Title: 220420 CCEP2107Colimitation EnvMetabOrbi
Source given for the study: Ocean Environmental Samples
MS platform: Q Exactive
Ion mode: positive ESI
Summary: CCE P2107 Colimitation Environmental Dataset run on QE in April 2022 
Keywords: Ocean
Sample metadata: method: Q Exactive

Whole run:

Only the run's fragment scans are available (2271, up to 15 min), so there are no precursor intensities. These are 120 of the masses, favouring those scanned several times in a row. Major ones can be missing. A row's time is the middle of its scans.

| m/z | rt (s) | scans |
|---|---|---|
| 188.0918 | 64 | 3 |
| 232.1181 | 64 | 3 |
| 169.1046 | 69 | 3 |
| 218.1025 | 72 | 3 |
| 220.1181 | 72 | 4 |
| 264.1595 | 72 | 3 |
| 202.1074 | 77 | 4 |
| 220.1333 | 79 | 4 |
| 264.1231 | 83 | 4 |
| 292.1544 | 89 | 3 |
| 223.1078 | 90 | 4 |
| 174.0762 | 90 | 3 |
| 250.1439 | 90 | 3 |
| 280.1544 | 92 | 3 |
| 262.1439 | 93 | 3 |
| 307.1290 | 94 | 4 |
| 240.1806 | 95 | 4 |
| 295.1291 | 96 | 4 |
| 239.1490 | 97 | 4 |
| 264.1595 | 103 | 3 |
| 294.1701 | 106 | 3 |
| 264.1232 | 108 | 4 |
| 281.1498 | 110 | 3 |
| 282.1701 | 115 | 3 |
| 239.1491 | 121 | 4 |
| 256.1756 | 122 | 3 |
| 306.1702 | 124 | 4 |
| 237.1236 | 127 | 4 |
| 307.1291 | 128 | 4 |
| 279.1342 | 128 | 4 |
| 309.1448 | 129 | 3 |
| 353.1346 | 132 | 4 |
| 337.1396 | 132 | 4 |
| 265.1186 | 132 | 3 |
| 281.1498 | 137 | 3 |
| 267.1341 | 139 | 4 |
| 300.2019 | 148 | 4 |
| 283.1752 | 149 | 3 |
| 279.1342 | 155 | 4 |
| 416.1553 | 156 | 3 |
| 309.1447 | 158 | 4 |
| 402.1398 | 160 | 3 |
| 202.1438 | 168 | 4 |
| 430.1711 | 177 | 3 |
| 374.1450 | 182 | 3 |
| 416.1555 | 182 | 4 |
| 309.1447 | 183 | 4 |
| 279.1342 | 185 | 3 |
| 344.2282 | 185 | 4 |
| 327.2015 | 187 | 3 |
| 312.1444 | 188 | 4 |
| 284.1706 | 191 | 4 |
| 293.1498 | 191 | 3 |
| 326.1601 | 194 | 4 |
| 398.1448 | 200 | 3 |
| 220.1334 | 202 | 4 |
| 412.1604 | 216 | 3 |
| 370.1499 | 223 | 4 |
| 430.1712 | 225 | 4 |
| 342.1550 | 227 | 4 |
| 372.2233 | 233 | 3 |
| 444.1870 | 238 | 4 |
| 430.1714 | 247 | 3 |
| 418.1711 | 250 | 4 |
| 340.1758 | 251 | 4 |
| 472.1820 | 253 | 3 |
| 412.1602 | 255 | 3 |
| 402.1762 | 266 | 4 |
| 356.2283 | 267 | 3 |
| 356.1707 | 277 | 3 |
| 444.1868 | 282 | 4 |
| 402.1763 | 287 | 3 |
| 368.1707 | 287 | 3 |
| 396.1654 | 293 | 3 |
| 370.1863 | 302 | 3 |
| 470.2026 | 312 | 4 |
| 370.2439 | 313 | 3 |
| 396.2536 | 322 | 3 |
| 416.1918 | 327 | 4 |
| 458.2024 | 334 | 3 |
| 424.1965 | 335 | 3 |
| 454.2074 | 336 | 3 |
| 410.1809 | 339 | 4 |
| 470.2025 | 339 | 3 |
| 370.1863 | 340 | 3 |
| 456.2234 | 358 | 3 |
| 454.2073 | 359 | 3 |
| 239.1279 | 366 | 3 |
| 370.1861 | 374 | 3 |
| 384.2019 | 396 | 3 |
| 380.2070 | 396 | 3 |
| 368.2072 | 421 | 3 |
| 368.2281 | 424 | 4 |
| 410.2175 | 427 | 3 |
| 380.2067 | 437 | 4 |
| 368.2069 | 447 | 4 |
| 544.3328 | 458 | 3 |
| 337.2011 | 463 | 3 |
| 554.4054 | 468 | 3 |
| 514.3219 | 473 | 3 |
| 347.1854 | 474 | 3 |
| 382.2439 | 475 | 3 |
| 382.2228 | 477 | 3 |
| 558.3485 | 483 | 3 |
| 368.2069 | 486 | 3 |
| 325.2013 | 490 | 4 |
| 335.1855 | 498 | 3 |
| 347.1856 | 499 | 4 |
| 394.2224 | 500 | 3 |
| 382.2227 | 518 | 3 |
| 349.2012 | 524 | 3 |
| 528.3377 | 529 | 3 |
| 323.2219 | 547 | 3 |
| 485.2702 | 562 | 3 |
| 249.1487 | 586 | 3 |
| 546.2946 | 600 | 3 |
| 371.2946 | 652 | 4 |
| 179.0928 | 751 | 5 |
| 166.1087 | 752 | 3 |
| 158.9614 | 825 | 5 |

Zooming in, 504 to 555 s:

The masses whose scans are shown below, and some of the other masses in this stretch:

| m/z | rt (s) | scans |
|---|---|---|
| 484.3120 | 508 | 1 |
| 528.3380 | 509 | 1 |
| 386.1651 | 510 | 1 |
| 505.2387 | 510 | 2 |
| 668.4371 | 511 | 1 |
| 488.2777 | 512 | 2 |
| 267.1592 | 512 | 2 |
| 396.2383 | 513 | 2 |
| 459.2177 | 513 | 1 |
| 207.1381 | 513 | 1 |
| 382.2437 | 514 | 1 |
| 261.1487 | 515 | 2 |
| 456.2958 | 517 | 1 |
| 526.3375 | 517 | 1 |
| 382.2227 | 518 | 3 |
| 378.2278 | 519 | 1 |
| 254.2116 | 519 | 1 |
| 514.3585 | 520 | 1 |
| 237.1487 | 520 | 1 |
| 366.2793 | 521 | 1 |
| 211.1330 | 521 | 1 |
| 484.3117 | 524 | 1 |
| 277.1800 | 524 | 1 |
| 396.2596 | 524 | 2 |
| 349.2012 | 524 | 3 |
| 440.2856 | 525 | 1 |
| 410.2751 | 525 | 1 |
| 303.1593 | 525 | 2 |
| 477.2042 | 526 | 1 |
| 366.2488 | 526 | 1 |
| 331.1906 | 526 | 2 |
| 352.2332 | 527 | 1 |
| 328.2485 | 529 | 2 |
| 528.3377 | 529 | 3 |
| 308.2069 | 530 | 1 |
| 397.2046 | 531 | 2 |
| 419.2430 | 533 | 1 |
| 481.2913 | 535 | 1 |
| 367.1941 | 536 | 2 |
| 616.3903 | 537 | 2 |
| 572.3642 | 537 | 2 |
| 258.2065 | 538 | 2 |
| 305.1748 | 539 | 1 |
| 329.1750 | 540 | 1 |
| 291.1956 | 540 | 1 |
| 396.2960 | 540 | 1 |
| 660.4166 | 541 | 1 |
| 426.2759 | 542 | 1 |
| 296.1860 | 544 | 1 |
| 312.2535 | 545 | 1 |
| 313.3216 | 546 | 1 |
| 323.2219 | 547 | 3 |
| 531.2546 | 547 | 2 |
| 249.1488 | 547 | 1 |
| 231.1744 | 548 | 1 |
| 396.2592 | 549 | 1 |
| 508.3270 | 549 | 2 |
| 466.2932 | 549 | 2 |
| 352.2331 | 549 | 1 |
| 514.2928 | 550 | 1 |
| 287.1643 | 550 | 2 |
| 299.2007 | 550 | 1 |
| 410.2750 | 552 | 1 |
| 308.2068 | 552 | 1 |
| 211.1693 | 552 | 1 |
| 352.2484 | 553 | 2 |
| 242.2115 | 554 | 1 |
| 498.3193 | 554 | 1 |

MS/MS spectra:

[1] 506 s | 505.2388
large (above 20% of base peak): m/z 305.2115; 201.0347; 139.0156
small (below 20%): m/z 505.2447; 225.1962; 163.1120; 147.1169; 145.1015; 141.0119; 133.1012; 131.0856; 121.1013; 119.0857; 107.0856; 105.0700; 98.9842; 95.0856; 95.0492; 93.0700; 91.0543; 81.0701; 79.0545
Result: Level 4: C23H35ClF2N4O4 | [M+H]+.
Peaks: 81.0701 = C6H9+; 91.0543 = C7H7+; 93.0700 = C7H9+; 95.0856 = C7H11+; 98.9842 = CH4ClO3+; 105.0700 = C8H9+; 107.0856 = C8H11+; 119.0857 = C9H11+; 121.1013 = C9H13+; 133.1012 = C10H13+; 225.1962 = C13H25N2O+; 505.2447 = C23H36ClF2N4O4+ (precursor)

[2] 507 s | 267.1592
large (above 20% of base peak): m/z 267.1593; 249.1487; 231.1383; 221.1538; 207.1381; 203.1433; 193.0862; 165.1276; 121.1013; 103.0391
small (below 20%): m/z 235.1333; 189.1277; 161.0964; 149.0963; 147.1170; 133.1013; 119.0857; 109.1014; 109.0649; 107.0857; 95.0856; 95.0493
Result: Composition C15H23O4+; not identified further. Estimated probability 1.00.
Peaks: 95.0493 = C6H7O+; 95.0856 = C7H11+; 103.0391 = C4H7O3+; 107.0857 = C8H11+; 109.0649 = C7H9O+; 109.1014 = C8H13+; 119.0857 = C9H11+; 121.1013 = C9H13+; 133.1013 = C10H13+; 147.1170 = C11H15+; 149.0963 = C10H13O+; 161.0964 = C11H13O+; 165.1276 = C11H17O+; 189.1277 = C13H17O+; 193.0862 = C11H13O3+; 203.1433 = C14H19O+; 207.1381 = C13H19O2+; 221.1538 = C14H21O2+; 231.1383 = C15H19O2+; 235.1333 = C14H19O3+; 249.1487 = C15H21O3+; 267.1593 = C15H23O4+ (precursor)

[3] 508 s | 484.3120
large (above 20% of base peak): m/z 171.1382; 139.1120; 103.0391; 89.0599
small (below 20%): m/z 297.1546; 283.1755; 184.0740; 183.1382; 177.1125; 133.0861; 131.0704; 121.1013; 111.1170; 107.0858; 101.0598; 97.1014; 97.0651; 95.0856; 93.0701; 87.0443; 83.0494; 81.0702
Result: Likely formula C22H42O10 ([M+NH4]+, ion C22H46NO10+). Estimated probability 0.97.
Peaks: 81.0702 = C6H9+; 87.0443 = C4H7O2+; 89.0599 = C4H9O2+; 93.0701 = C7H9+; 95.0856 = C7H11+; 97.0651 = C6H9O+; 97.1014 = C7H13+; 101.0598 = C5H9O2+; 103.0391 = C4H7O3+; 107.0858 = C8H11+; 111.1170 = C8H15+; 121.1013 = C9H13+; 131.0704 = C6H11O3+; 133.0861 = C6H13O3+; 139.1120 = C9H15O+; 171.1382 = C10H19O2+; 177.1125 = C8H17O4+; 183.1382 = C11H19O2+; 283.1755 = C12H27O7+; 297.1546 = C12H25O8+

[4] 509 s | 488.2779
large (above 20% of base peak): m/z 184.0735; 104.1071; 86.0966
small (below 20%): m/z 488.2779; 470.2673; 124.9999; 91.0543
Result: [M+H]+ of LPC 16:4, C24H42NO7P (rule-based lipid annotation).
Peaks: 86.0966 = C5H12N+; 104.1071 = C5H14NO+; 124.9999 = C2H6O4P+; 184.0735 = C5H15NO4P+; 470.2673 = C24H41NO6P+; 488.2779 = C24H43NO7P+ (precursor)

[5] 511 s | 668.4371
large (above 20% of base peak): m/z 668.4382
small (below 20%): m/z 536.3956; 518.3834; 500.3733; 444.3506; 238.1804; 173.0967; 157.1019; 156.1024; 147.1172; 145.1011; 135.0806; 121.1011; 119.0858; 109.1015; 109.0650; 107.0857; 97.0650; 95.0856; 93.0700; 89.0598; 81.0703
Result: Best ion formula, uncertain: C36H62NO10+. Estimated probability 0.66.
Peaks: 81.0703 = C6H9+; 93.0700 = C7H9+; 95.0856 = C7H11+; 97.0650 = C6H9O+; 107.0857 = C8H11+; 109.0650 = C7H9O+; 109.1015 = C8H13+; 119.0858 = C9H11+; 121.1011 = C9H13+; 135.0806 = C9H11O+; 145.1011 = C11H13+; 147.1172 = C11H15+; 156.1024 = C8H14NO2+; 157.1019 = C12H13+; 173.0967 = C12H13O+; 238.1804 = C14H24NO2+; 500.3733 = C31H50NO4+; 518.3834 = C31H52NO5+; 536.3956 = C31H54NO6+; 668.4382 = C36H62NO10+ (precursor)

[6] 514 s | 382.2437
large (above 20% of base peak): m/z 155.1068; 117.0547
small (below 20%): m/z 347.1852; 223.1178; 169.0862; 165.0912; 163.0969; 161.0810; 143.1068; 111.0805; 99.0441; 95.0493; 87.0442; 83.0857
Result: Likely formula C17H32O8 ([M+NH4]+, ion C17H36NO8+). Estimated probability 0.86.
Peaks: 83.0857 = C6H11+; 95.0493 = C6H7O+; 99.0441 = C5H7O2+; 111.0805 = C7H11O+; 117.0547 = C5H9O3+; 143.1068 = C8H15O2+; 155.1068 = C9H15O2+; 169.0862 = C9H13O3+; 223.1178 = C9H19O6+

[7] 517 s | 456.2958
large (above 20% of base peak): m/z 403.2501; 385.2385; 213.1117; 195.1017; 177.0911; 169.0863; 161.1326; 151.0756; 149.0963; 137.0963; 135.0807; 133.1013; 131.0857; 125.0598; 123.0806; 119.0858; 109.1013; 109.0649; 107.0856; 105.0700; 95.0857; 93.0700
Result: Likely formula C24H38O7 ([M+NH4]+, ion C24H42NO7+). Estimated probability 0.98.
Peaks: 93.0700 = C7H9+; 95.0857 = C7H11+; 105.0700 = C8H9+; 107.0856 = C8H11+; 109.0649 = C7H9O+; 109.1013 = C8H13+; 119.0858 = C9H11+; 123.0806 = C8H11O+; 125.0598 = C7H9O2+; 131.0857 = C10H11+; 133.1013 = C10H13+; 135.0807 = C9H11O+; 137.0963 = C9H13O+; 149.0963 = C10H13O+; 151.0756 = C9H11O2+; 161.1326 = C12H17+; 169.0863 = C9H13O3+; 177.0911 = C11H13O2+; 195.1017 = C11H15O3+; 213.1117 = C11H17O4+; 385.2385 = C24H33O4+

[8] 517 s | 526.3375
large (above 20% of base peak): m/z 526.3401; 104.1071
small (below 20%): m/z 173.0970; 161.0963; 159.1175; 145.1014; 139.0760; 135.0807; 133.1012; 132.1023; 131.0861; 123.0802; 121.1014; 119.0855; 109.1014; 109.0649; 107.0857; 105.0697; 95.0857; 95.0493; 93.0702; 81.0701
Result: Best ion formula, uncertain: C28H48NO8+. Estimated probability 0.57.
Peaks: 81.0701 = C6H9+; 93.0702 = C7H9+; 95.0493 = C6H7O+; 95.0857 = C7H11+; 104.1071 = C5H14NO+; 105.0697 = C8H9+; 107.0857 = C8H11+; 109.0649 = C7H9O+; 109.1014 = C8H13+; 119.0855 = C9H11+; 121.1014 = C9H13+; 123.0802 = C8H11O+; 131.0861 = C10H11+; 132.1023 = C6H14NO2+; 133.1012 = C10H13+; 135.0807 = C9H11O+; 139.0760 = C8H11O2+; 145.1014 = C11H13+; 159.1175 = C12H15+; 161.0963 = C11H13O+; 173.0970 = C12H13O+; 526.3401 = C28H48NO8+ (precursor)

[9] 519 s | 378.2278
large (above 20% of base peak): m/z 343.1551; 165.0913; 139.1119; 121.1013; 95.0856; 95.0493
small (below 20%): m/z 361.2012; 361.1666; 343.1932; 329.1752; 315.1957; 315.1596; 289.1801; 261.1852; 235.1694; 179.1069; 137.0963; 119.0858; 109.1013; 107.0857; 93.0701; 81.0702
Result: Likely formula C21H28O5 ([M+NH4]+, ion C21H32NO5+). Estimated probability 0.95.
Peaks: 81.0702 = C6H9+; 93.0701 = C7H9+; 95.0493 = C6H7O+; 95.0856 = C7H11+; 107.0857 = C8H11+; 109.1013 = C8H13+; 119.0858 = C9H11+; 121.1013 = C9H13+; 137.0963 = C9H13O+; 139.1119 = C9H15O+; 165.0913 = C10H13O2+; 179.1069 = C11H15O2+; 235.1694 = C15H23O2+; 261.1852 = C17H25O2+; 289.1801 = C18H25O3+; 315.1596 = C19H23O4+; 315.1957 = C20H27O3+; 329.1752 = C20H25O4+; 361.2012 = C21H29O5+

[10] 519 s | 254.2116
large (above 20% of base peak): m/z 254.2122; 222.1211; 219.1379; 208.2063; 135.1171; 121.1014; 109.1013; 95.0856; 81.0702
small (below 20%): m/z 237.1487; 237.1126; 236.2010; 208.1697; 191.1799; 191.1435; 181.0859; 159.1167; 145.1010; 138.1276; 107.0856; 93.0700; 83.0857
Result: Composition C15H28NO2+; not identified further. Estimated probability 1.00.
Peaks: 81.0702 = C6H9+; 83.0857 = C6H11+; 93.0700 = C7H9+; 95.0856 = C7H11+; 107.0856 = C8H11+; 109.1013 = C8H13+; 121.1014 = C9H13+; 135.1171 = C10H15+; 159.1167 = C12H15+; 191.1435 = C13H19O+; 191.1799 = C14H23+; 208.1697 = C13H22NO+; 208.2063 = C14H26N+; 236.2010 = C15H26NO+; 254.2122 = C15H28NO2+ (precursor)

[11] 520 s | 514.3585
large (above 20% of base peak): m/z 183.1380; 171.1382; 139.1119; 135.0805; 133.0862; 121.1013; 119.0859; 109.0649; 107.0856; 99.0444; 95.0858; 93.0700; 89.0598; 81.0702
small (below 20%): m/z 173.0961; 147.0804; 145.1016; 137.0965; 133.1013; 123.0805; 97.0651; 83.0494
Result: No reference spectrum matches. Ranked ion formulas (unconfirmed): C24H52NO10+ 0.52. The first would be C24H48O10 as [M+NH4]+. Under C24H52NO10+: assigned ions: 183.1380 C11H19O2+, 173.0961 C12H13O+, 171.1382 C10H19O2+, 147.0804 C10H11O+, 145.1016 C11H13+, 139.1119 C9H15O+, 137.0965 C9H13O+, 135.0805 C9H11O+, 133.1013 C10H13+, 133.0862 C6H13O3+, 123.0805 C8H11O+, 121.1013 C9H13+, 119.0859 C9H11+, 109.0649 C7H9O+, 107.0856 C8H11+, 99.0444 C5H7O2+, 97.0651 C6H9O+, 95.0858 C7H11+, 93.0700 C7H9+, 89.0598 C4H9O2+, 83.0494 C5H7O+, 81.0702 C6H9+.

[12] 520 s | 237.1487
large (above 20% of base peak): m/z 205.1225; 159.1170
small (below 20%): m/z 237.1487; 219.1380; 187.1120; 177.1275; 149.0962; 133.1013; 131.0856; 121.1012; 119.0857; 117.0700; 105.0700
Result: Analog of Methyl jasmonate (CCC=CCC1C(=O)CCC1CC(=O)OC); mass difference +12.0000, +C. That gives C14H20O3 ([M+H]+). The link is tentative.
Peaks: 105.0700 = C8H9+; 117.0700 = C9H9+; 119.0857 = C9H11+; 121.1012 = C9H13+; 131.0856 = C10H11+; 133.1013 = C10H13+; 149.0962 = C10H13O+; 159.1170 = C12H15+; 177.1275 = C12H17O+; 187.1120 = C13H15O+; 205.1225 = C13H17O2+; 219.1380 = C14H19O2+; 237.1487 = C14H21O3+ (precursor)

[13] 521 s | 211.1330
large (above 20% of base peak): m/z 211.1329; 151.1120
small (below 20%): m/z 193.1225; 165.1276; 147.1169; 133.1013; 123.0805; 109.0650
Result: Likely formula C12H18O3 ([M+H]+, ion C12H19O3+). Estimated probability 0.92.
Peaks: 133.1013 = C10H13+; 151.1120 = C10H15O+; 165.1276 = C11H17O+; 193.1225 = C12H17O2+; 211.1329 = C12H19O3+ (precursor)
Chance of each structure for C12H18O3 [M+H]+: Jasmonic acid, CCC=CCC1C(=O)CCC1CC(=O)O: 21%; CCCc1oc(CCC(=O)O)c(C)c1C (in silico): 9%; something else: 70%

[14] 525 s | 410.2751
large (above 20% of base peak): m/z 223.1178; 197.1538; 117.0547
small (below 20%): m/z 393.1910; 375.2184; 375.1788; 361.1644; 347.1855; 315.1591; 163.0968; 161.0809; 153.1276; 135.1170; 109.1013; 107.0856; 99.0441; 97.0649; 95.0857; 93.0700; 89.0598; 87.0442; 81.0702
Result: Best ion formula, uncertain: C19H40NO8+. Estimated probability 0.72.
Peaks: 81.0702 = C6H9+; 93.0700 = C7H9+; 99.0441 = C5H7O2+; 107.0856 = C8H11+; 117.0547 = C5H9O3+; 135.1170 = C10H15+; 153.1276 = C10H17O+; 163.0968 = C7H15O4+; 197.1538 = C12H21O2+; 223.1178 = C9H19O6+

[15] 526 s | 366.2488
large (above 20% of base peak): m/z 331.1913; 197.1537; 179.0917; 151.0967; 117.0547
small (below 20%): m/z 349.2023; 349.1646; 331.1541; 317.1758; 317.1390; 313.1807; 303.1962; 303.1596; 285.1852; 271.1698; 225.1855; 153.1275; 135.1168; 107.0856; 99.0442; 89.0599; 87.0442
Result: Likely formula C17H32O7 ([M+NH4]+, ion C17H36NO7+). Estimated probability 0.82.
Peaks: 87.0442 = C4H7O2+; 89.0599 = C4H9O2+; 99.0442 = C5H7O2+; 107.0856 = C8H11+; 117.0547 = C5H9O3+; 135.1168 = C10H15+; 151.0967 = C6H15O4+; 153.1275 = C10H17O+; 179.0917 = C7H15O5+; 197.1537 = C12H21O2+; 225.1855 = C14H25O2+

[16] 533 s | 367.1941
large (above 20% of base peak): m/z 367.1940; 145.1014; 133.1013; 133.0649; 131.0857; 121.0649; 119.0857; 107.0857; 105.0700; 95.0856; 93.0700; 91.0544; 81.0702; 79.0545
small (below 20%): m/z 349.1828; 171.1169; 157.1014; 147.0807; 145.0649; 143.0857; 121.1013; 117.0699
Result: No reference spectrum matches. Ranked ion formulas (unconfirmed): C20H31O4S+ 0.82; C23H28ClN2+ 0.15. The first would be C20H30O4S as [M+H]+. Under C20H31O4S+: fragment formulas: 349.1828 C20H29O3S+, 171.1169 C13H15+, 157.1014 C12H13+, 147.0807 C10H11O+, 145.1014 C11H13+, 145.0649 C10H9O+, 143.0857 C11H11+, 133.1013 C10H13+, 133.0649 C9H9O+, 131.0857 C10H11+, 121.1013 C9H13+, 121.0649 C8H9O+, 119.0857 C9H11+, 117.0699 C9H9+, 107.0857 C8H11+, 105.0700 C8H9+, 95.0856 C7H11+, 93.0700 C7H9+, 91.0544 C7H7+, 81.0702 C6H9+, 79.0545 C6H7+. Precursor loses H2O to 349.1828.

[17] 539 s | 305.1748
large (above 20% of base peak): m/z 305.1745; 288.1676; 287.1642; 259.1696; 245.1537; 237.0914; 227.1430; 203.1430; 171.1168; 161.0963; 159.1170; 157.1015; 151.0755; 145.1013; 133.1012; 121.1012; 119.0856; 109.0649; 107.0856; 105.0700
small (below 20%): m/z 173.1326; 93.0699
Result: [M+H]+ of C18H24O4; a weak lead is C=C1CCC(C2CC(=O)OC2=O)C(=O)CCC2C1CC2(C)C or something close to it. Estimated probability 0.52.
Peaks: 93.0699 = C7H9+; 105.0700 = C8H9+; 107.0856 = C8H11+; 109.0649 = C7H9O+; 119.0856 = C9H11+; 121.1012 = C9H13+; 133.1012 = C10H13+; 145.1013 = C11H13+; 151.0755 = C9H11O2+; 157.1015 = C12H13+; 159.1170 = C12H15+; 161.0963 = C11H13O+; 171.1168 = C13H15+; 173.1326 = C13H17+; 203.1430 = C14H19O+; 227.1430 = C16H19O+; 245.1537 = C16H21O2+; 259.1696 = C17H23O2+; 287.1642 = C18H23O3+; 305.1745 = C18H25O4+ (precursor)
Chance of each structure for C18H24O4 [M+H]+: C=C1CCC(C2CC(=O)OC2=O)C(=O)CCC2C1CC2(C)C: 11%; something else: 89%

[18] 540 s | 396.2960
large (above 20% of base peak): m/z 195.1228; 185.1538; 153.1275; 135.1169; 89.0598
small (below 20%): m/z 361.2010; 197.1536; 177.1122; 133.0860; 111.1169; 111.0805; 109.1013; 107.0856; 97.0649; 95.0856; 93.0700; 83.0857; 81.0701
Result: Likely formula C19H38O7 ([M+NH4]+, ion C19H42NO7+). This scan alone may not settle the call. Estimated probability 0.89.
Peaks: 81.0701 = C6H9+; 89.0598 = C4H9O2+; 93.0700 = C7H9+; 95.0856 = C7H11+; 97.0649 = C6H9O+; 107.0856 = C8H11+; 133.0860 = C6H13O3+; 135.1169 = C10H15+; 153.1275 = C10H17O+; 185.1538 = C11H21O2+; 195.1228 = C8H19O5+; 197.1536 = C12H21O2+

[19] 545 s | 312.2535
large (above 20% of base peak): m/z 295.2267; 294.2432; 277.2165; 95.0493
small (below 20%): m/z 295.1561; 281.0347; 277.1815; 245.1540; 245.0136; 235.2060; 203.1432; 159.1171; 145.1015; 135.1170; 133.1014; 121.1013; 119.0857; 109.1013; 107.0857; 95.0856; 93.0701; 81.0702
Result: Composition C18H34NO3+; not identified further. Estimated probability 1.00.
Peaks: 81.0702 = C6H9+; 93.0701 = C7H9+; 95.0493 = C6H7O+; 95.0856 = C7H11+; 107.0857 = C8H11+; 109.1013 = C8H13+; 119.0857 = C9H11+; 121.1013 = C9H13+; 133.1014 = C10H13+; 135.1170 = C10H15+; 145.1015 = C11H13+; 159.1171 = C12H15+; 235.2060 = C16H27O+; 277.2165 = C18H29O2+; 294.2432 = C18H32NO2+; 295.2267 = C18H31O3+

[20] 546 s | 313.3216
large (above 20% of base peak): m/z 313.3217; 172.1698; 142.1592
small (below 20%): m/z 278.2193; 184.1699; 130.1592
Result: Likely formula C19H40N2O ([M+H]+, ion C19H41N2O+). Estimated probability 1.00. Likely class: Carboxylic acids and derivatives.
Peaks: 142.1592 = C9H20N+; 172.1698 = C10H22NO+; 313.3217 = C19H41N2O+ (precursor)
Chance of each structure for C19H40N2O [M+H]+: CCCCCCCCNCCC(=O)NCCCCCCCC (in silico): 10%; something else: 90%

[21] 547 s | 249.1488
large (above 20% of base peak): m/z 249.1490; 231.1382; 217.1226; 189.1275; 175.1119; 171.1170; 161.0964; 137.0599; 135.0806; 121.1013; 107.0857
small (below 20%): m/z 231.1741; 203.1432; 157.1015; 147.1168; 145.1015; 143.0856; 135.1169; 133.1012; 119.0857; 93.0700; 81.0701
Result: Composition C15H21O3+; not identified further. Estimated probability 1.00.
Peaks: 81.0701 = C6H9+; 93.0700 = C7H9+; 107.0857 = C8H11+; 119.0857 = C9H11+; 121.1013 = C9H13+; 133.1012 = C10H13+; 135.0806 = C9H11O+; 135.1169 = C10H15+; 137.0599 = C8H9O2+; 143.0856 = C11H11+; 145.1015 = C11H13+; 147.1168 = C11H15+; 157.1015 = C12H13+; 161.0964 = C11H13O+; 171.1170 = C13H15+; 175.1119 = C12H15O+; 189.1275 = C13H17O+; 203.1432 = C14H19O+; 217.1226 = C14H17O2+; 231.1382 = C15H19O2+; 249.1490 = C15H21O3+ (precursor)

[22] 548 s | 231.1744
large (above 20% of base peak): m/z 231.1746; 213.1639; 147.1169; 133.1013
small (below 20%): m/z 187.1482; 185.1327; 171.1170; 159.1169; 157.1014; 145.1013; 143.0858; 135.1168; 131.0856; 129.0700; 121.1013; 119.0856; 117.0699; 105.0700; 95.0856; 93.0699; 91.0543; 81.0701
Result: Composition C16H23O+; not identified further. Estimated probability 1.00.
Peaks: 81.0701 = C6H9+; 91.0543 = C7H7+; 93.0699 = C7H9+; 95.0856 = C7H11+; 105.0700 = C8H9+; 117.0699 = C9H9+; 119.0856 = C9H11+; 121.1013 = C9H13+; 129.0700 = C10H9+; 131.0856 = C10H11+; 133.1013 = C10H13+; 135.1168 = C10H15+; 143.0858 = C11H11+; 145.1013 = C11H13+; 147.1169 = C11H15+; 157.1014 = C12H13+; 159.1169 = C12H15+; 171.1170 = C13H15+; 185.1327 = C14H17+; 187.1482 = C14H19+; 213.1639 = C16H21+; 231.1746 = C16H23O+ (precursor)

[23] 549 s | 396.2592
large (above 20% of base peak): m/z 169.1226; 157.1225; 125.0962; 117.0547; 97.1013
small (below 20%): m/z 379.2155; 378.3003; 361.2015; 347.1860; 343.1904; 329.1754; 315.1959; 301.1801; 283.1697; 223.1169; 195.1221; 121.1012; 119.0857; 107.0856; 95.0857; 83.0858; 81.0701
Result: Likely formula C18H34O8 ([M+NH4]+, ion C18H38NO8+). Estimated probability 0.97.
Peaks: 81.0701 = C6H9+; 83.0858 = C6H11+; 95.0857 = C7H11+; 97.1013 = C7H13+; 107.0856 = C8H11+; 117.0547 = C5H9O3+; 119.0857 = C9H11+; 121.1012 = C9H13+; 125.0962 = C8H13O+; 157.1225 = C9H17O2+; 169.1226 = C10H17O2+; 195.1221 = C8H19O5+; 223.1169 = C9H19O6+

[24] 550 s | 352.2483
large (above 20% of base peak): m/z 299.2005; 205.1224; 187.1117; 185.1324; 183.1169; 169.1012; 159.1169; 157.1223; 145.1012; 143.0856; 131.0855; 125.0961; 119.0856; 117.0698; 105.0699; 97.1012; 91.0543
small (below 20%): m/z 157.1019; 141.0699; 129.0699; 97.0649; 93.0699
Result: Likely formula C20H30O4 ([M+NH4]+, ion C20H34NO4+). Estimated probability 0.98.
Peaks: 91.0543 = C7H7+; 93.0699 = C7H9+; 97.0649 = C6H9O+; 97.1012 = C7H13+; 105.0699 = C8H9+; 117.0698 = C9H9+; 119.0856 = C9H11+; 125.0961 = C8H13O+; 129.0699 = C10H9+; 131.0855 = C10H11+; 141.0699 = C11H9+; 143.0856 = C11H11+; 145.1012 = C11H13+; 157.1019 = C12H13+; 157.1223 = C9H17O2+; 159.1169 = C12H15+; 169.1012 = C13H13+; 183.1169 = C14H15+; 185.1324 = C14H17+; 187.1117 = C13H15O+; 205.1224 = C13H17O2+; 299.2005 = C20H27O2+

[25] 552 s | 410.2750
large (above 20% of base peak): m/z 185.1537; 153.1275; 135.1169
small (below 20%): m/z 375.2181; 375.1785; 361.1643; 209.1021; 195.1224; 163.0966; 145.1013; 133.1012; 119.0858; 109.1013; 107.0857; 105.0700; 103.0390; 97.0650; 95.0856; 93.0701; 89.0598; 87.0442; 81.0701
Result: Likely formula C19H36O8 ([M+NH4]+, ion C19H40NO8+). Estimated probability 0.98.
Peaks: 81.0701 = C6H9+; 87.0442 = C4H7O2+; 89.0598 = C4H9O2+; 93.0701 = C7H9+; 95.0856 = C7H11+; 97.0650 = C6H9O+; 103.0390 = C4H7O3+; 105.0700 = C8H9+; 107.0857 = C8H11+; 109.1013 = C8H13+; 119.0858 = C9H11+; 133.1012 = C10H13+; 135.1169 = C10H15+; 145.1013 = C11H13+; 153.1275 = C10H17O+; 163.0966 = C7H15O4+; 185.1537 = C11H21O2+; 195.1224 = C8H19O5+; 209.1021 = C8H17O6+

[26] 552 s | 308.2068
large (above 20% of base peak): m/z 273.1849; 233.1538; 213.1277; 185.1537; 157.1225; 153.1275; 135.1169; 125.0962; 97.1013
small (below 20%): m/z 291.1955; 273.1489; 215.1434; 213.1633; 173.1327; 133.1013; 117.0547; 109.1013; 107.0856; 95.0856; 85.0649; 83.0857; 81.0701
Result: Best ion formula, uncertain: C14H30NO6+. Estimated probability 0.56.
Peaks: 81.0701 = C6H9+; 83.0857 = C6H11+; 85.0649 = C5H9O+; 95.0856 = C7H11+; 97.1013 = C7H13+; 107.0856 = C8H11+; 109.1013 = C8H13+; 117.0547 = C5H9O3+; 125.0962 = C8H13O+; 133.1013 = C10H13+; 135.1169 = C10H15+; 153.1275 = C10H17O+; 157.1225 = C9H17O2+; 173.1327 = C13H17+; 185.1537 = C11H21O2+

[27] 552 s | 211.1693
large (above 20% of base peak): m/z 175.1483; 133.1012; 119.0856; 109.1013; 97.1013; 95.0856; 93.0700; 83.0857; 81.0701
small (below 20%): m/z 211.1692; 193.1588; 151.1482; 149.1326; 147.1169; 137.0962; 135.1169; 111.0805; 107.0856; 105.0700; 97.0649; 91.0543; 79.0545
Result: Level 3: related to the [M+H-H2O]+ ion of 3-hydroxylauric acid, CCCCCCCCCC(O)CC(=O)O, with +C (+12.0000 Da). Ion formula C13H23O2+. The scaffold is a hypothesis.
Peaks: 79.0545 = C6H7+; 81.0701 = C6H9+; 83.0857 = C6H11+; 91.0543 = C7H7+; 93.0700 = C7H9+; 95.0856 = C7H11+; 97.0649 = C6H9O+; 97.1013 = C7H13+; 105.0700 = C8H9+; 107.0856 = C8H11+; 109.1013 = C8H13+; 111.0805 = C7H11O+; 133.1012 = C10H13+; 135.1169 = C10H15+; 137.0962 = C9H13O+; 147.1169 = C11H15+; 149.1326 = C11H17+; 151.1482 = C11H19+; 175.1483 = C13H19+; 193.1588 = C13H21O+; 211.1692 = C13H23O2+ (precursor)

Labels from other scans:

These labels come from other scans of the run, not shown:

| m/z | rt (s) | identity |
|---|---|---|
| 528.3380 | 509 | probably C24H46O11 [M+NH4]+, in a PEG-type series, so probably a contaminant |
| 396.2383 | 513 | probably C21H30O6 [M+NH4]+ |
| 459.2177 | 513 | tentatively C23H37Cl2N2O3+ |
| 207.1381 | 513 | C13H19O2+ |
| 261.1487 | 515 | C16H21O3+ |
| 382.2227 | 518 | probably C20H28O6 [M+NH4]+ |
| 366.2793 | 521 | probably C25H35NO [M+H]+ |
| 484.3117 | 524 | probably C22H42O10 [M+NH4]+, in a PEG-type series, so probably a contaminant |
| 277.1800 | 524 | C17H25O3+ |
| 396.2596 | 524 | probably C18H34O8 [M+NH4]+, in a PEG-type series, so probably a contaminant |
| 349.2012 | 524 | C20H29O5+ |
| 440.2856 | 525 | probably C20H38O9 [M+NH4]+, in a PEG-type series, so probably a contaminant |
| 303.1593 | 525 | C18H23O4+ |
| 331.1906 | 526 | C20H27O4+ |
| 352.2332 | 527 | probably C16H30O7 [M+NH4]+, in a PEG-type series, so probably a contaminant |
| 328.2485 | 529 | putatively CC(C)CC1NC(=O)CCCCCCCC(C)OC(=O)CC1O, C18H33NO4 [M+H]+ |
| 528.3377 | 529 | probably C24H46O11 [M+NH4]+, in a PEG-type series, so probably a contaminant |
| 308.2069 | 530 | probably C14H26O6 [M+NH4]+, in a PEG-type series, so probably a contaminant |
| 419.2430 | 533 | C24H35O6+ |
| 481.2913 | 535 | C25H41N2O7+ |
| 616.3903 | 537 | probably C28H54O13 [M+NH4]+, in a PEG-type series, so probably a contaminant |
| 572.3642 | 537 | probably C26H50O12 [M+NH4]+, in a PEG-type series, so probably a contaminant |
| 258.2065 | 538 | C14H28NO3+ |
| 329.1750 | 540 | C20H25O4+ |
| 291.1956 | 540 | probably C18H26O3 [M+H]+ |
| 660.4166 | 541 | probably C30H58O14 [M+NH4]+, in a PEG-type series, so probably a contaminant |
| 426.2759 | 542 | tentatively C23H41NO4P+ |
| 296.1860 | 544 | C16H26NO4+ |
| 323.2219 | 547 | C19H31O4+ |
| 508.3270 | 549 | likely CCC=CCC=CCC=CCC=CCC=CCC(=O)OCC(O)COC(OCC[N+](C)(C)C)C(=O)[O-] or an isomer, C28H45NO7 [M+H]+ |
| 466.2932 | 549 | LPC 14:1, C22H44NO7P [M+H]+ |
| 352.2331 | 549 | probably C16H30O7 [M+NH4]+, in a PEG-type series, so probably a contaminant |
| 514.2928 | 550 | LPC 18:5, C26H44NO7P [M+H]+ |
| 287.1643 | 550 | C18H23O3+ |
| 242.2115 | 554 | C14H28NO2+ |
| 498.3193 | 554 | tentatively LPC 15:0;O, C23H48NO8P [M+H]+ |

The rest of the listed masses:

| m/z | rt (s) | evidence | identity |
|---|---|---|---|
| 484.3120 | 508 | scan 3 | probably C22H42O10 [M+NH4]+, in a PEG-type series, so probably a contaminant |
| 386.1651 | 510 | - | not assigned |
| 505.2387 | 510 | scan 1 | probably C23H35ClF2N4O4 [M+H]+ |
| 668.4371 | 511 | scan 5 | tentatively C36H62NO10+ |
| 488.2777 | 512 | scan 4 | LPC 16:4, C24H42NO7P [M+H]+ |
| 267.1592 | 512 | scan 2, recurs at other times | C15H23O4+ (perhaps background, or a peak's tail) |
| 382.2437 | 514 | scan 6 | probably C17H32O8 [M+NH4]+, in a PEG-type series, so probably a contaminant |
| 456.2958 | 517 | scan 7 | probably C24H38O7 [M+NH4]+ |
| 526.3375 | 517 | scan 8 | tentatively C28H48NO8+ |
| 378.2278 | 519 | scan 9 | probably C21H28O5 [M+NH4]+ |
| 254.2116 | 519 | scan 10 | C15H28NO2+ |
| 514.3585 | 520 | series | likely an ethoxylated polymer, one of a series 44.026 Da apart in neutral mass |
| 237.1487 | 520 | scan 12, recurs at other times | probably C14H20O3 [M+H]+ (perhaps background, or a peak's tail) |
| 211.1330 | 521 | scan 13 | probably C12H18O3 [M+H]+ |
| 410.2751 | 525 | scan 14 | tentatively C19H40NO8+ |
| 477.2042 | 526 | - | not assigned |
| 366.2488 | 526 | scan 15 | probably C17H32O7 [M+NH4]+ |
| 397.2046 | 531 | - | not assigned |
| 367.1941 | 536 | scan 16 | not assigned |
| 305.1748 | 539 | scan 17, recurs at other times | tentatively C=C1CCC(C2CC(=O)OC2=O)C(=O)CCC2C1CC2(C)C or an isomer, C18H24O4 [M+H]+ (perhaps background, or a peak's tail) |
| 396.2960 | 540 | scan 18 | probably C19H38O7 [M+NH4]+ |
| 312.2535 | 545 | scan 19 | C18H34NO3+ |
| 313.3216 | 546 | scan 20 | probably C19H40N2O [M+H]+ |
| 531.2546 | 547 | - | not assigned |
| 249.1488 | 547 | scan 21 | C15H21O3+ |
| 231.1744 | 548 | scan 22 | C16H23O+ |
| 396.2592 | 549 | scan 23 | probably C18H34O8 [M+NH4]+, in a PEG-type series, so probably a contaminant |
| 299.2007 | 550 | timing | probably [M+H-2H2O]+ of the molecule that gives 352.2484 (C20H30O4) |
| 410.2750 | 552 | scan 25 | probably C19H36O8 [M+NH4]+ |
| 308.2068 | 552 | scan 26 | tentatively C14H30NO6+, in a PEG-type series, so probably a contaminant |
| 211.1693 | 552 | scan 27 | C13H23O2+ |
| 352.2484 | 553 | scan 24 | probably C20H30O4 [M+NH4]+ |

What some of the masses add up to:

- At 553 s, 2 masses probably come from one molecule, C20H30O4: 352.2484 [M+NH4]+ and 299.2007 [M+H-2H2O]+.